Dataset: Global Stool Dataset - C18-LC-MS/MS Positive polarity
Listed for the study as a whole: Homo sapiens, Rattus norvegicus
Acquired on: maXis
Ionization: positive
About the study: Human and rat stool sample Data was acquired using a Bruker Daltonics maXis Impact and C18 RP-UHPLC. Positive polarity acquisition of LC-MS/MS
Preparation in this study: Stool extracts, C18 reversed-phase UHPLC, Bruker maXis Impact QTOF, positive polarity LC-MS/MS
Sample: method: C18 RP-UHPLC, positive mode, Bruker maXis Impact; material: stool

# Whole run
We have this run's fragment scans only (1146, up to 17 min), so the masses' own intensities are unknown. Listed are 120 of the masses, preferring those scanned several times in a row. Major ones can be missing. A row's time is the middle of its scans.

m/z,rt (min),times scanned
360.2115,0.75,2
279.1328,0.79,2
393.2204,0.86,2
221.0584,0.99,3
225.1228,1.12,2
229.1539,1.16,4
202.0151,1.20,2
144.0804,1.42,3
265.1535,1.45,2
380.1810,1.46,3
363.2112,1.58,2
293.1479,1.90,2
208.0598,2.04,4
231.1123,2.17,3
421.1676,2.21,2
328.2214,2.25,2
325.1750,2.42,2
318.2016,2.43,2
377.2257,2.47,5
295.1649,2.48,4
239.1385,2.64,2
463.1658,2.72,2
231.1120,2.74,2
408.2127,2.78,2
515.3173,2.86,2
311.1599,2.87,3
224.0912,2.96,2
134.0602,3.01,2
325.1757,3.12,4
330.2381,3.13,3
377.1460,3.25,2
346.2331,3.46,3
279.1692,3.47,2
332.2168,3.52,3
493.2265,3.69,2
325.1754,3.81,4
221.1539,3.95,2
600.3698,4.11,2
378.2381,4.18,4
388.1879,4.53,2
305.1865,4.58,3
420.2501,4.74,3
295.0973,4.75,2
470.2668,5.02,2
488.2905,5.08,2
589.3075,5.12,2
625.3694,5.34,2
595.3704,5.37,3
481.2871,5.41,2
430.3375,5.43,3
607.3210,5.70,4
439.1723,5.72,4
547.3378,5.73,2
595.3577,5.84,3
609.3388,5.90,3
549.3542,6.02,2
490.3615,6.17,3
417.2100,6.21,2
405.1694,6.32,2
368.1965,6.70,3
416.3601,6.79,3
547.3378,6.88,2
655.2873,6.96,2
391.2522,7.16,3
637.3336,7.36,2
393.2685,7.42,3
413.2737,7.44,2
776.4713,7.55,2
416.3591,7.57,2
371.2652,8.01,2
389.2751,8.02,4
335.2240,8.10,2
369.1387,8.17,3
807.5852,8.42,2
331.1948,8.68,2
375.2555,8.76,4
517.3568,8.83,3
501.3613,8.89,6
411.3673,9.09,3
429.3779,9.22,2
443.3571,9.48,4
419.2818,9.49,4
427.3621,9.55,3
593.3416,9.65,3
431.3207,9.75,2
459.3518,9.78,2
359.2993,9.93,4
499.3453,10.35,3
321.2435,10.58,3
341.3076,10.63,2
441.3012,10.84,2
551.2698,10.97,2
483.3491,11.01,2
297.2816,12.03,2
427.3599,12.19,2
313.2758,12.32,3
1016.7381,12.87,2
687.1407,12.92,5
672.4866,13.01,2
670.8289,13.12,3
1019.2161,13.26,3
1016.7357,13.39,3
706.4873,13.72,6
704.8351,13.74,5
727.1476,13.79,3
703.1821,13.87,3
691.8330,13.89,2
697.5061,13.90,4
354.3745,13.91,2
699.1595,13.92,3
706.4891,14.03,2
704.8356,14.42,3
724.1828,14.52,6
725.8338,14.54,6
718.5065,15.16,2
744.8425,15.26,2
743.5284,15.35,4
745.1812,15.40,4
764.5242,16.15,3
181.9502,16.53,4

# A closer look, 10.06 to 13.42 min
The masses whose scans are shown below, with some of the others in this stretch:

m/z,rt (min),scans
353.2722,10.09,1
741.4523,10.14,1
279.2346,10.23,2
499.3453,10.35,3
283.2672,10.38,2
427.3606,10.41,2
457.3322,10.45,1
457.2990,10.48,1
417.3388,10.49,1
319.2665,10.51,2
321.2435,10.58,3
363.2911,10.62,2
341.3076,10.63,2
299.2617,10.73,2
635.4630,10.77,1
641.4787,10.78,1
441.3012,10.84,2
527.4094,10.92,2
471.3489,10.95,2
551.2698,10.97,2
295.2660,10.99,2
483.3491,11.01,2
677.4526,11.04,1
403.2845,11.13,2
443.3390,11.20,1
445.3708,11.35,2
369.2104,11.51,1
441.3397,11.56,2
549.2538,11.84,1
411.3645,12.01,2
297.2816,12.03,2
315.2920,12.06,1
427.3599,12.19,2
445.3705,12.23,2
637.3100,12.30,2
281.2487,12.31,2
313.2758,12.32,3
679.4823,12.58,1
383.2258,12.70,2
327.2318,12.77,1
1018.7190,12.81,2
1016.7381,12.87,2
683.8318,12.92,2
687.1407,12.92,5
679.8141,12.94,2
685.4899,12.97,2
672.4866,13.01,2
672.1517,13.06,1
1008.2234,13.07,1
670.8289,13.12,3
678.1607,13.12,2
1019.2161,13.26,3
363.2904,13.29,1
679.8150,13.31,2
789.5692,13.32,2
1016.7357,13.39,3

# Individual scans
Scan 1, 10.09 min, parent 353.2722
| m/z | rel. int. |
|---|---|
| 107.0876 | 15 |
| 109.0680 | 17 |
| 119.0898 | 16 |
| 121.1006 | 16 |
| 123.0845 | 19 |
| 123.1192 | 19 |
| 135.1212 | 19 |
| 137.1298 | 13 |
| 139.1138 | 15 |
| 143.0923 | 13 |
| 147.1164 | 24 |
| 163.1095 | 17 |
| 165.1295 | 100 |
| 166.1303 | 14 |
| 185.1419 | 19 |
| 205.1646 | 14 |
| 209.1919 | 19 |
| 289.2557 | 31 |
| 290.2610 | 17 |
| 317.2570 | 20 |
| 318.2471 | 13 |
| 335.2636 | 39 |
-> Losses from the precursor: CH2O2 + H2O to 289.2557. Small ions: 147.1164 C11H15+, 121.1006 C9H13+.

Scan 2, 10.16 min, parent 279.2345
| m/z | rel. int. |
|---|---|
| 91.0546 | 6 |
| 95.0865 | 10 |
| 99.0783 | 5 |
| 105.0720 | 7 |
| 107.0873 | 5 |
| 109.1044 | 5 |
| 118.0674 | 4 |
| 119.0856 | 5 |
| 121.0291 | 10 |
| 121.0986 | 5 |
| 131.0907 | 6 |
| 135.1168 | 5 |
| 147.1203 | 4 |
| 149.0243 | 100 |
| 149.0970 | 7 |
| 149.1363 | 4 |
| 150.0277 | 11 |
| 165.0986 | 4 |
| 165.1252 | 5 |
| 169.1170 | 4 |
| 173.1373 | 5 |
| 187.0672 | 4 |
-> Small ions: 95.0865 C7H11+, 91.0546 C7H7+.

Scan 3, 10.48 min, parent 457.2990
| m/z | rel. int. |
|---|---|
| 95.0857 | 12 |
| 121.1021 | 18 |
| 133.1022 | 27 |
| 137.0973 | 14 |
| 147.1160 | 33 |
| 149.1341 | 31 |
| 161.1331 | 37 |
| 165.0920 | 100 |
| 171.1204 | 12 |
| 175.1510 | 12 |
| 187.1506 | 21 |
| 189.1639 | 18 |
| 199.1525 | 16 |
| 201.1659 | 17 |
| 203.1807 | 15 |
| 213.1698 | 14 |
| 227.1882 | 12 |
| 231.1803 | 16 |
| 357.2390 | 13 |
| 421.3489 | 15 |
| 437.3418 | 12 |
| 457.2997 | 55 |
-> Small ions: 161.1331 C12H17+, 121.1021 C9H13+, 95.0857 C7H11+.

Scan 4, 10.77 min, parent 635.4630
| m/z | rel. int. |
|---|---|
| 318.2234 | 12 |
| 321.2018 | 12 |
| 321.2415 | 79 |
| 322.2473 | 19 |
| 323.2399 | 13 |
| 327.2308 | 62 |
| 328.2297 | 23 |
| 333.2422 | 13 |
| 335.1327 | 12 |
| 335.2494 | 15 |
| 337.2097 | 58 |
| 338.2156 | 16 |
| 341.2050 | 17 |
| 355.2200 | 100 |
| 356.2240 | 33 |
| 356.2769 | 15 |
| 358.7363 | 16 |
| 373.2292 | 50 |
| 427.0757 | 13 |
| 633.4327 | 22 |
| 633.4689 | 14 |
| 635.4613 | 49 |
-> Tentative composition C36H63N2O7+.
Peak assignments:
318.2234 C23H28N+
321.2018 C14H29N2O6+
321.2415 C20H33O3+
323.2399 C16H35O6+
327.2308 C22H31O2+
333.2422 C21H33O3+
335.2494 C23H31N2+
337.2097 C18H29N2O4+
341.2050 C17H29N2O5+
355.2200 C18H31N2O5+
356.2769 C20H38NO4+
373.2292 C18H33N2O6+
635.4613 precursor

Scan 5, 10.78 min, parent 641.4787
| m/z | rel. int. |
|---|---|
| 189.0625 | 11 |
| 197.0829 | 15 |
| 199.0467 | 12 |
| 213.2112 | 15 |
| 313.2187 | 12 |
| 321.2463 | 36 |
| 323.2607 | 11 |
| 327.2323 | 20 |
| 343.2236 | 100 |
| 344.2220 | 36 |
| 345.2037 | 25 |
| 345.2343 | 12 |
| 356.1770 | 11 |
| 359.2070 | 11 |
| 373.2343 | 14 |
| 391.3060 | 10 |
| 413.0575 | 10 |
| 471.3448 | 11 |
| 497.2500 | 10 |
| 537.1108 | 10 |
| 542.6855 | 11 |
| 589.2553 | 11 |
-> Tentative composition C40H65O6+.

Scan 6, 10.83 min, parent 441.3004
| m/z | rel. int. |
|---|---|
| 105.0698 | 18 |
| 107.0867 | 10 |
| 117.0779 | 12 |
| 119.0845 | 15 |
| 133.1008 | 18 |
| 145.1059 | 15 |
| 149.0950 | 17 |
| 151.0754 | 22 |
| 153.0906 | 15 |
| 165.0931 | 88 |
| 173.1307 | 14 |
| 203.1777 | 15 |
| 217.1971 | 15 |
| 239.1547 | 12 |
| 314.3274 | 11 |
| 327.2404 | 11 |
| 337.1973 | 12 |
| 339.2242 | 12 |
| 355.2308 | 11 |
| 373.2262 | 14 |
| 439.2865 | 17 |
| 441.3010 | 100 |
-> Small ions: 133.1008 C10H13+, 105.0698 C8H9+.

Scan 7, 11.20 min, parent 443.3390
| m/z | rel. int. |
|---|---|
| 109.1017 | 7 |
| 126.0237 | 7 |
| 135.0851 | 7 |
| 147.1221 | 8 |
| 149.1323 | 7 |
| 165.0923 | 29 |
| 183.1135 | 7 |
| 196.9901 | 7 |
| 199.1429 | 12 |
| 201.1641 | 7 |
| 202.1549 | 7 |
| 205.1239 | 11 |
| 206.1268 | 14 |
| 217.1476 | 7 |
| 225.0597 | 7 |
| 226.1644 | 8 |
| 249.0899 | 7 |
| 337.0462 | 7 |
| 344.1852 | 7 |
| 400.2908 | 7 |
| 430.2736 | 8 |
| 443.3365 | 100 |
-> Small ions: 149.1323 C11H17+, 109.1017 C8H13+.

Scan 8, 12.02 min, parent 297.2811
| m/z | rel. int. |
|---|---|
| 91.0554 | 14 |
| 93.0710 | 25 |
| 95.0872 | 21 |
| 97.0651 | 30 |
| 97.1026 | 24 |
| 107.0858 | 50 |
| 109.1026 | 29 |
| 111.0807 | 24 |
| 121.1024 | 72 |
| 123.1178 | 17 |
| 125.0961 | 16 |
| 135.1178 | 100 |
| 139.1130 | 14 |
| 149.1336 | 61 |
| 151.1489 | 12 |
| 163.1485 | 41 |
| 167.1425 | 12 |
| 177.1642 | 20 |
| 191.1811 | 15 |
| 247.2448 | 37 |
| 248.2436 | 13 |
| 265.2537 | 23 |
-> A weak lead: FA 18:1 methyl ester, C19H36O2, [M+H]+.
Peak assignments:
91.0554 C7H7+
93.0710 C7H9+
97.0651 C6H9O+
107.0858 C8H11+
111.0807 C7H11O+
123.1178 C9H15+
125.0961 C8H13O+
135.1178 C10H15+
151.1489 C11H19+
163.1485 C12H19+
167.1425 C11H19O+
265.2537 C18H33O+ loss of CH4O

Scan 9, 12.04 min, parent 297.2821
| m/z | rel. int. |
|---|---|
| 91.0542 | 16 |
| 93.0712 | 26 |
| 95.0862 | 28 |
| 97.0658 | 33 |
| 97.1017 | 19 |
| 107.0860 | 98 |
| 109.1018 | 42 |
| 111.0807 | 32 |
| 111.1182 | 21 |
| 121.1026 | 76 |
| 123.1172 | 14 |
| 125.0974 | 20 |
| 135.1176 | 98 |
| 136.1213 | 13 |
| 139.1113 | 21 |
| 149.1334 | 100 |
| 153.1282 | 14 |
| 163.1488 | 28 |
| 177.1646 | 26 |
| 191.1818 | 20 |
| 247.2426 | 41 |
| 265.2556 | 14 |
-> Losses from the precursor: CH4O to 265.2556. Small ions: 153.1282 C10H17O+, 97.1017 C7H13+, 97.0658 C6H9O+, 95.0862 C7H11+, 91.0542 C7H7+.

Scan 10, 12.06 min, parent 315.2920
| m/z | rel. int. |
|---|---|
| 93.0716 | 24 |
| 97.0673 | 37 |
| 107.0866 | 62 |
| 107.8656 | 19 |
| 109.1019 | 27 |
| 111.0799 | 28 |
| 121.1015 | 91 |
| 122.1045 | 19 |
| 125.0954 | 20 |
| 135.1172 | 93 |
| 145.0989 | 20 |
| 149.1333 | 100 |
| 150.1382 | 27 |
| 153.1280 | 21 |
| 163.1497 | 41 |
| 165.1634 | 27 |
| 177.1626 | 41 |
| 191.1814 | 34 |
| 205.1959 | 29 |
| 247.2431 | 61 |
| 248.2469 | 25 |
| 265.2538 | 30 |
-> Likely formula C19H38O3 ([M+H]+, ion C19H39O3+).

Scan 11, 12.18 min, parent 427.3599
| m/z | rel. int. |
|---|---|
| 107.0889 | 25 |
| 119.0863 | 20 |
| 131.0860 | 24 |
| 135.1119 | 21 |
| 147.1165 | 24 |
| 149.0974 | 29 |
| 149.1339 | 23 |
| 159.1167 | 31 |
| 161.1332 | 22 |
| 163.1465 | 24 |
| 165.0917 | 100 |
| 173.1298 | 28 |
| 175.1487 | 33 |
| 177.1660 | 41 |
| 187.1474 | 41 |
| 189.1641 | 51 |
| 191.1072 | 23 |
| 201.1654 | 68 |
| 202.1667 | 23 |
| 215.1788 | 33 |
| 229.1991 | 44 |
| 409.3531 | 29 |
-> Tentative composition C29H47O2+. A better scan would help confirm this.
Peak assignments:
119.0863 C9H11+
131.0860 C10H11+
147.1165 C11H15+
159.1167 C12H15+
161.1332 C12H17+
163.1465 C12H19+
165.0917 C10H13O2+
175.1487 C13H19+
187.1474 C14H19+
189.1641 C14H21+
191.1072 C12H15O2+
215.1788 C16H23+

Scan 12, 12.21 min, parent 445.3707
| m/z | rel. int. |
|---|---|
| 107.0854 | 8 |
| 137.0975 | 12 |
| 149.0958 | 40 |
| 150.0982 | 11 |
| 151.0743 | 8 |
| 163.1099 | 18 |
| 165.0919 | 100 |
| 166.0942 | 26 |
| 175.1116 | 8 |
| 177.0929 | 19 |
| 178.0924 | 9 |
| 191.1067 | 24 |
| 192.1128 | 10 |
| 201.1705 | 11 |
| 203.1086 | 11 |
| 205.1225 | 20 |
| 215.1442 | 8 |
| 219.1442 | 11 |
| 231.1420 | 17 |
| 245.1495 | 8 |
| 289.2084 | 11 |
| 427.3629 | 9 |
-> Tentative composition C29H49O3+. A better scan would help confirm this.
Peak assignments:
107.0854 C8H11+
149.0958 C10H13O+
151.0743 C9H11O2+
165.0919 C10H13O2+
175.1116 C12H15O+
191.1067 C12H15O2+
205.1225 C13H17O2+
215.1442 C15H19O+

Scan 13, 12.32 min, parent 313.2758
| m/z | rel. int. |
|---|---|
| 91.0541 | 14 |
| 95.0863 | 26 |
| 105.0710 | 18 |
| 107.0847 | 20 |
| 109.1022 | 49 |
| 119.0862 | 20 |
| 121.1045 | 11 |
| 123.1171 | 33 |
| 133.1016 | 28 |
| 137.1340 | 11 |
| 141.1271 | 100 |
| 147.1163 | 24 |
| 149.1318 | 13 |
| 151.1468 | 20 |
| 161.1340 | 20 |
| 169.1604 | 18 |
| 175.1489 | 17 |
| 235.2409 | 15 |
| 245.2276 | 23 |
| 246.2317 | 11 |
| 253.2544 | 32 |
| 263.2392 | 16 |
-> Likely formula C19H36O3 ([M+H]+, ion C19H37O3+). A better scan would help confirm this.
Peak assignments:
91.0541 C7H7+
95.0863 C7H11+
105.0710 C8H9+
107.0847 C8H11+
109.1022 C8H13+
119.0862 C9H11+
123.1171 C9H15+
133.1016 C10H13+
141.1271 C9H17O+
147.1163 C11H15+
149.1318 C11H17+
151.1468 C11H19+
235.2409 C17H31+ loss of C2H6O3
245.2276 C18H29+

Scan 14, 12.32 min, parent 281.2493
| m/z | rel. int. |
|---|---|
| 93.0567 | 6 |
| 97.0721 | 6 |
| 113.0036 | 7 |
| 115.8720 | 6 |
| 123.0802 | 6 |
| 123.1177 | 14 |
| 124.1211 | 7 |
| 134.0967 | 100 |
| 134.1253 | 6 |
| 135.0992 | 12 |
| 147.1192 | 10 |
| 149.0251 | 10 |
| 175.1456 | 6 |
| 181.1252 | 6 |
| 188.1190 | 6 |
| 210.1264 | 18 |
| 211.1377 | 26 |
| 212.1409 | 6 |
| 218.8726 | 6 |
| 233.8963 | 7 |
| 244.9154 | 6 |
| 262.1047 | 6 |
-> Tentative composition C18H33O2+. The call may need more than this one scan. Some main peaks are unassigned, so the spectrum may be mixed.

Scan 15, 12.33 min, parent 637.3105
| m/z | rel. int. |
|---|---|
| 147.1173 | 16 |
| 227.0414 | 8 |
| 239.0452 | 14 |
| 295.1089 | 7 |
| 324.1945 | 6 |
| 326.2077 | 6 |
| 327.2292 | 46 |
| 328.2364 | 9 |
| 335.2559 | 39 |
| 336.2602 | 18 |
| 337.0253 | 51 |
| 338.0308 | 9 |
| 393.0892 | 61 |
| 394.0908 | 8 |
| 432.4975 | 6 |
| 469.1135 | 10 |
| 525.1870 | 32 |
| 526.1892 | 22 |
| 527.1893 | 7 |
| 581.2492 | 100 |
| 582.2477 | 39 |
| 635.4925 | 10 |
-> Losses from the precursor: C4H8 to 581.2492. Small ions: 147.1173 C11H15+.

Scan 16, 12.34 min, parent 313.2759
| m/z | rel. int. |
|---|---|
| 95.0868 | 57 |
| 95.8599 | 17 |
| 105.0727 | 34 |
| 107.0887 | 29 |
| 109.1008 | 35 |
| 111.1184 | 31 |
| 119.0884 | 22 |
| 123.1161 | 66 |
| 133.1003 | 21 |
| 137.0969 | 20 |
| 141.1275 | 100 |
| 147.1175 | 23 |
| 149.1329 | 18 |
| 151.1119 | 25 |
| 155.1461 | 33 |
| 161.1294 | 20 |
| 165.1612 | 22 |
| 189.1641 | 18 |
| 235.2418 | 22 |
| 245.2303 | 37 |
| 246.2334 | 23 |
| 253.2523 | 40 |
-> Likely formula C19H36O3 ([M+H]+, ion C19H37O3+).

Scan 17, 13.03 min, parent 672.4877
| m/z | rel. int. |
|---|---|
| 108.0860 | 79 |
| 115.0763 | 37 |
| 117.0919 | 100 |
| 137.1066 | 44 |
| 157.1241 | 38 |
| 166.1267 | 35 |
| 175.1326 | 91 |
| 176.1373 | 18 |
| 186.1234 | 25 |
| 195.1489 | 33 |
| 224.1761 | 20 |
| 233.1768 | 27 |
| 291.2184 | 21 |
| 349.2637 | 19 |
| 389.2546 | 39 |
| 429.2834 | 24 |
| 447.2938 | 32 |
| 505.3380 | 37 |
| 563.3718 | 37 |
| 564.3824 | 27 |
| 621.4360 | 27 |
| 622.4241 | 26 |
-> Small ions: 117.0919 C6H13O2+, 115.0763 C6H11O2+.

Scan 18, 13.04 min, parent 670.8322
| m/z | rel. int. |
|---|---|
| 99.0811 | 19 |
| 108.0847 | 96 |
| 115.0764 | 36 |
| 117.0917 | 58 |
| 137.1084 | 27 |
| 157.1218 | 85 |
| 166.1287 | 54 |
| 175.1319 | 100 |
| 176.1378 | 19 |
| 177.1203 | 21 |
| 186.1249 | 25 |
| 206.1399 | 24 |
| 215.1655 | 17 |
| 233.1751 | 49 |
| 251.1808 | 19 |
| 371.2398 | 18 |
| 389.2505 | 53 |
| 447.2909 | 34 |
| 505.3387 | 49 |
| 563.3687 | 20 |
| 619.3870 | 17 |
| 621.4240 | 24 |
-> Small ions: 117.0917 C6H13O2+, 115.0764 C6H11O2+, 99.0811 C6H11O+.

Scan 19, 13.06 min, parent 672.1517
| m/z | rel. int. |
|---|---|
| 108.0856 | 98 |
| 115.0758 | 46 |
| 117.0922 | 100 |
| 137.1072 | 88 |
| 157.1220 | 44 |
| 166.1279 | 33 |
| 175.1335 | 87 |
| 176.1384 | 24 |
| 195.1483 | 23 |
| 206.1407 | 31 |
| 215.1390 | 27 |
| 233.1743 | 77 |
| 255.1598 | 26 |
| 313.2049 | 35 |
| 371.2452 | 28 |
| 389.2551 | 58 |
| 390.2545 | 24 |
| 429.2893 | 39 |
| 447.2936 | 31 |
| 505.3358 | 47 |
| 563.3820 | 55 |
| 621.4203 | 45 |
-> Small ions: 137.1072 C8H13N2+, 115.0758 C6H11O2+.

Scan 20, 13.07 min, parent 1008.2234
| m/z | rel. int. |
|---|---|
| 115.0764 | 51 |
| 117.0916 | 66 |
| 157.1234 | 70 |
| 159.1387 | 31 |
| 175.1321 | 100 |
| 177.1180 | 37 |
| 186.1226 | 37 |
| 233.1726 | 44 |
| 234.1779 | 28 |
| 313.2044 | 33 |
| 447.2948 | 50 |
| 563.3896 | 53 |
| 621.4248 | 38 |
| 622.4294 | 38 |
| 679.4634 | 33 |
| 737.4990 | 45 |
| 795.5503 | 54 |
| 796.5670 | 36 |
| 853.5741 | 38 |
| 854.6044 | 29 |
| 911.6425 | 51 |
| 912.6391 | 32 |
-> Small ions: 159.1387 C9H19O2+, 117.0916 C6H13O2+, 115.0764 C6H11O2+.

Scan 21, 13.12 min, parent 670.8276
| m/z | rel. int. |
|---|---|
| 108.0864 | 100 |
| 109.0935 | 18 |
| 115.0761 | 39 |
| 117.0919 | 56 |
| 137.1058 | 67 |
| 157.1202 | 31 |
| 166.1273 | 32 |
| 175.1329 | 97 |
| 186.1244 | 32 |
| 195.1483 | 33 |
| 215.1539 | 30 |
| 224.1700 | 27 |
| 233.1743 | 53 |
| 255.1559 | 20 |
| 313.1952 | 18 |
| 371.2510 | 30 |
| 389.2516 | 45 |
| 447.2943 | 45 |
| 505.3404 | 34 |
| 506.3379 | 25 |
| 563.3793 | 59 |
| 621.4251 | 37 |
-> Small ions: 117.0919 C6H13O2+, 115.0761 C6H11O2+.

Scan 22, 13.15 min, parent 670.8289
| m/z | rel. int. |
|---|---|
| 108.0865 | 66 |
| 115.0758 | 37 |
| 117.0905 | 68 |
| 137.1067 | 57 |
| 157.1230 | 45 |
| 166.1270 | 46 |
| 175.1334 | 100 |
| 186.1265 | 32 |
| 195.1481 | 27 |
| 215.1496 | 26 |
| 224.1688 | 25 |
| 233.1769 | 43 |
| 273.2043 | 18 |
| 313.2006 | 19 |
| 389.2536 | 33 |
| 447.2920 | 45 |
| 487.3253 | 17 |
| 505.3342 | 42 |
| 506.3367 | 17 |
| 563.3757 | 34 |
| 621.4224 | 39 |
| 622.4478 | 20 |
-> Small ions: 157.1230 C9H17O2+, 137.1067 C8H13N2+, 115.0758 C6H11O2+.

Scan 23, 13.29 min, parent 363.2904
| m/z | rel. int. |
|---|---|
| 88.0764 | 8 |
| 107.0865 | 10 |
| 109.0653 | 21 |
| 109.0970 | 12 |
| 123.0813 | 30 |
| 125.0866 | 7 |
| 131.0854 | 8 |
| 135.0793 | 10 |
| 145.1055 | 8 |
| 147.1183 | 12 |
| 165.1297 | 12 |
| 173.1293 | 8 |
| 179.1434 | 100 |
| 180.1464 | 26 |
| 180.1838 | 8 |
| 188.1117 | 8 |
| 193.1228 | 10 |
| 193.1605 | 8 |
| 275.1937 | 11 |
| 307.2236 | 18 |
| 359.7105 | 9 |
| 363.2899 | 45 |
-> Tentative composition C23H39O3+.
Peak assignments:
107.0865 C8H11+
109.0653 C7H9O+
123.0813 C8H11O+
131.0854 C10H11+
135.0793 C9H11O+
179.1434 C12H19O+
193.1228 C12H17O2+
307.2236 C19H31O3+ loss of C4H8
363.2899 precursor

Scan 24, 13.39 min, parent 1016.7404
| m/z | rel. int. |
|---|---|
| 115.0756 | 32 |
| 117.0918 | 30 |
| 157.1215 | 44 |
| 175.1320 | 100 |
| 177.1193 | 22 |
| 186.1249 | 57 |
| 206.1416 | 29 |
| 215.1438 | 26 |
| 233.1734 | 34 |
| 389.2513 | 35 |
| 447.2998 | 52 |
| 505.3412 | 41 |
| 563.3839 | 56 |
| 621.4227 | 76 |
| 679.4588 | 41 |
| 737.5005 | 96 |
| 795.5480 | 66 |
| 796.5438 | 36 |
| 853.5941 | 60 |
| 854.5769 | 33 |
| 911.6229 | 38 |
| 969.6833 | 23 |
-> Small ions: 117.0918 C6H13O2+.

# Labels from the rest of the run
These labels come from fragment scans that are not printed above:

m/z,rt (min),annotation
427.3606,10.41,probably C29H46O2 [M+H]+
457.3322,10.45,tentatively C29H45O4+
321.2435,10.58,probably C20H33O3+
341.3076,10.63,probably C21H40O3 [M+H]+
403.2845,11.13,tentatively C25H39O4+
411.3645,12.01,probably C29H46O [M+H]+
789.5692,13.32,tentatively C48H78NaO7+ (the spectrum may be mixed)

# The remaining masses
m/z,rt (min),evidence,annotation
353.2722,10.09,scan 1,no label
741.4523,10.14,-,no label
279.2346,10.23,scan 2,no label
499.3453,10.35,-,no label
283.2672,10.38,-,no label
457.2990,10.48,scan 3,no label
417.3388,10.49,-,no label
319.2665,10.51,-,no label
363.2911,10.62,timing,probably [M+Na]+ of the molecule that gives 341.3076 (C21H40O3)
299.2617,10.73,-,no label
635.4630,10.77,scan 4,tentatively C36H63N2O7+
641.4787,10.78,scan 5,tentatively C40H65O6+
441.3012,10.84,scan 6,no label
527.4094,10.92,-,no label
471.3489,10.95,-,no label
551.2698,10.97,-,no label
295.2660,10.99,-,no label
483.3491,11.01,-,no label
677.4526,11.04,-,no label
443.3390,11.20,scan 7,no label
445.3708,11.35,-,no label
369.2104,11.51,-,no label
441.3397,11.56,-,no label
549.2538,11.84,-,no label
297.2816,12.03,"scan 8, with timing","tentatively FA 18:1 methyl ester, C19H36O2 [M+H]+, though it may just be [M+H-H2O]+ of the molecule that gives 315.2920 (C19H38O3)"
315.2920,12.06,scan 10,probably C19H38O3 [M+H]+
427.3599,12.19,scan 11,tentatively C29H47O2+
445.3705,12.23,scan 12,tentatively C29H49O3+
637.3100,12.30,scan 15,no label
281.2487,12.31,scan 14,tentatively C18H33O2+ (the spectrum may be mixed)
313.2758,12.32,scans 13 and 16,probably C19H36O3 [M+H]+
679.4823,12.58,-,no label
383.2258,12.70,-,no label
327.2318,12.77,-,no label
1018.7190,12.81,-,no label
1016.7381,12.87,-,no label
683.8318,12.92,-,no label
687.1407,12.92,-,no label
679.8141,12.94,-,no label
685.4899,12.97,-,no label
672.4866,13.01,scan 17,no label
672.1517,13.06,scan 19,no label
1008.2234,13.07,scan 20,no label
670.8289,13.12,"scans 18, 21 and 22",no label
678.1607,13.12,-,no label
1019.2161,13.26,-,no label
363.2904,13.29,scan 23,tentatively C23H39O3+
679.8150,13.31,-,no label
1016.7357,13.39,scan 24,no label

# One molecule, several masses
- At 10.63 min, 2 masses probably come from one molecule, C21H40O3: 341.3076 [M+H]+ and 363.2911 [M+Na]+.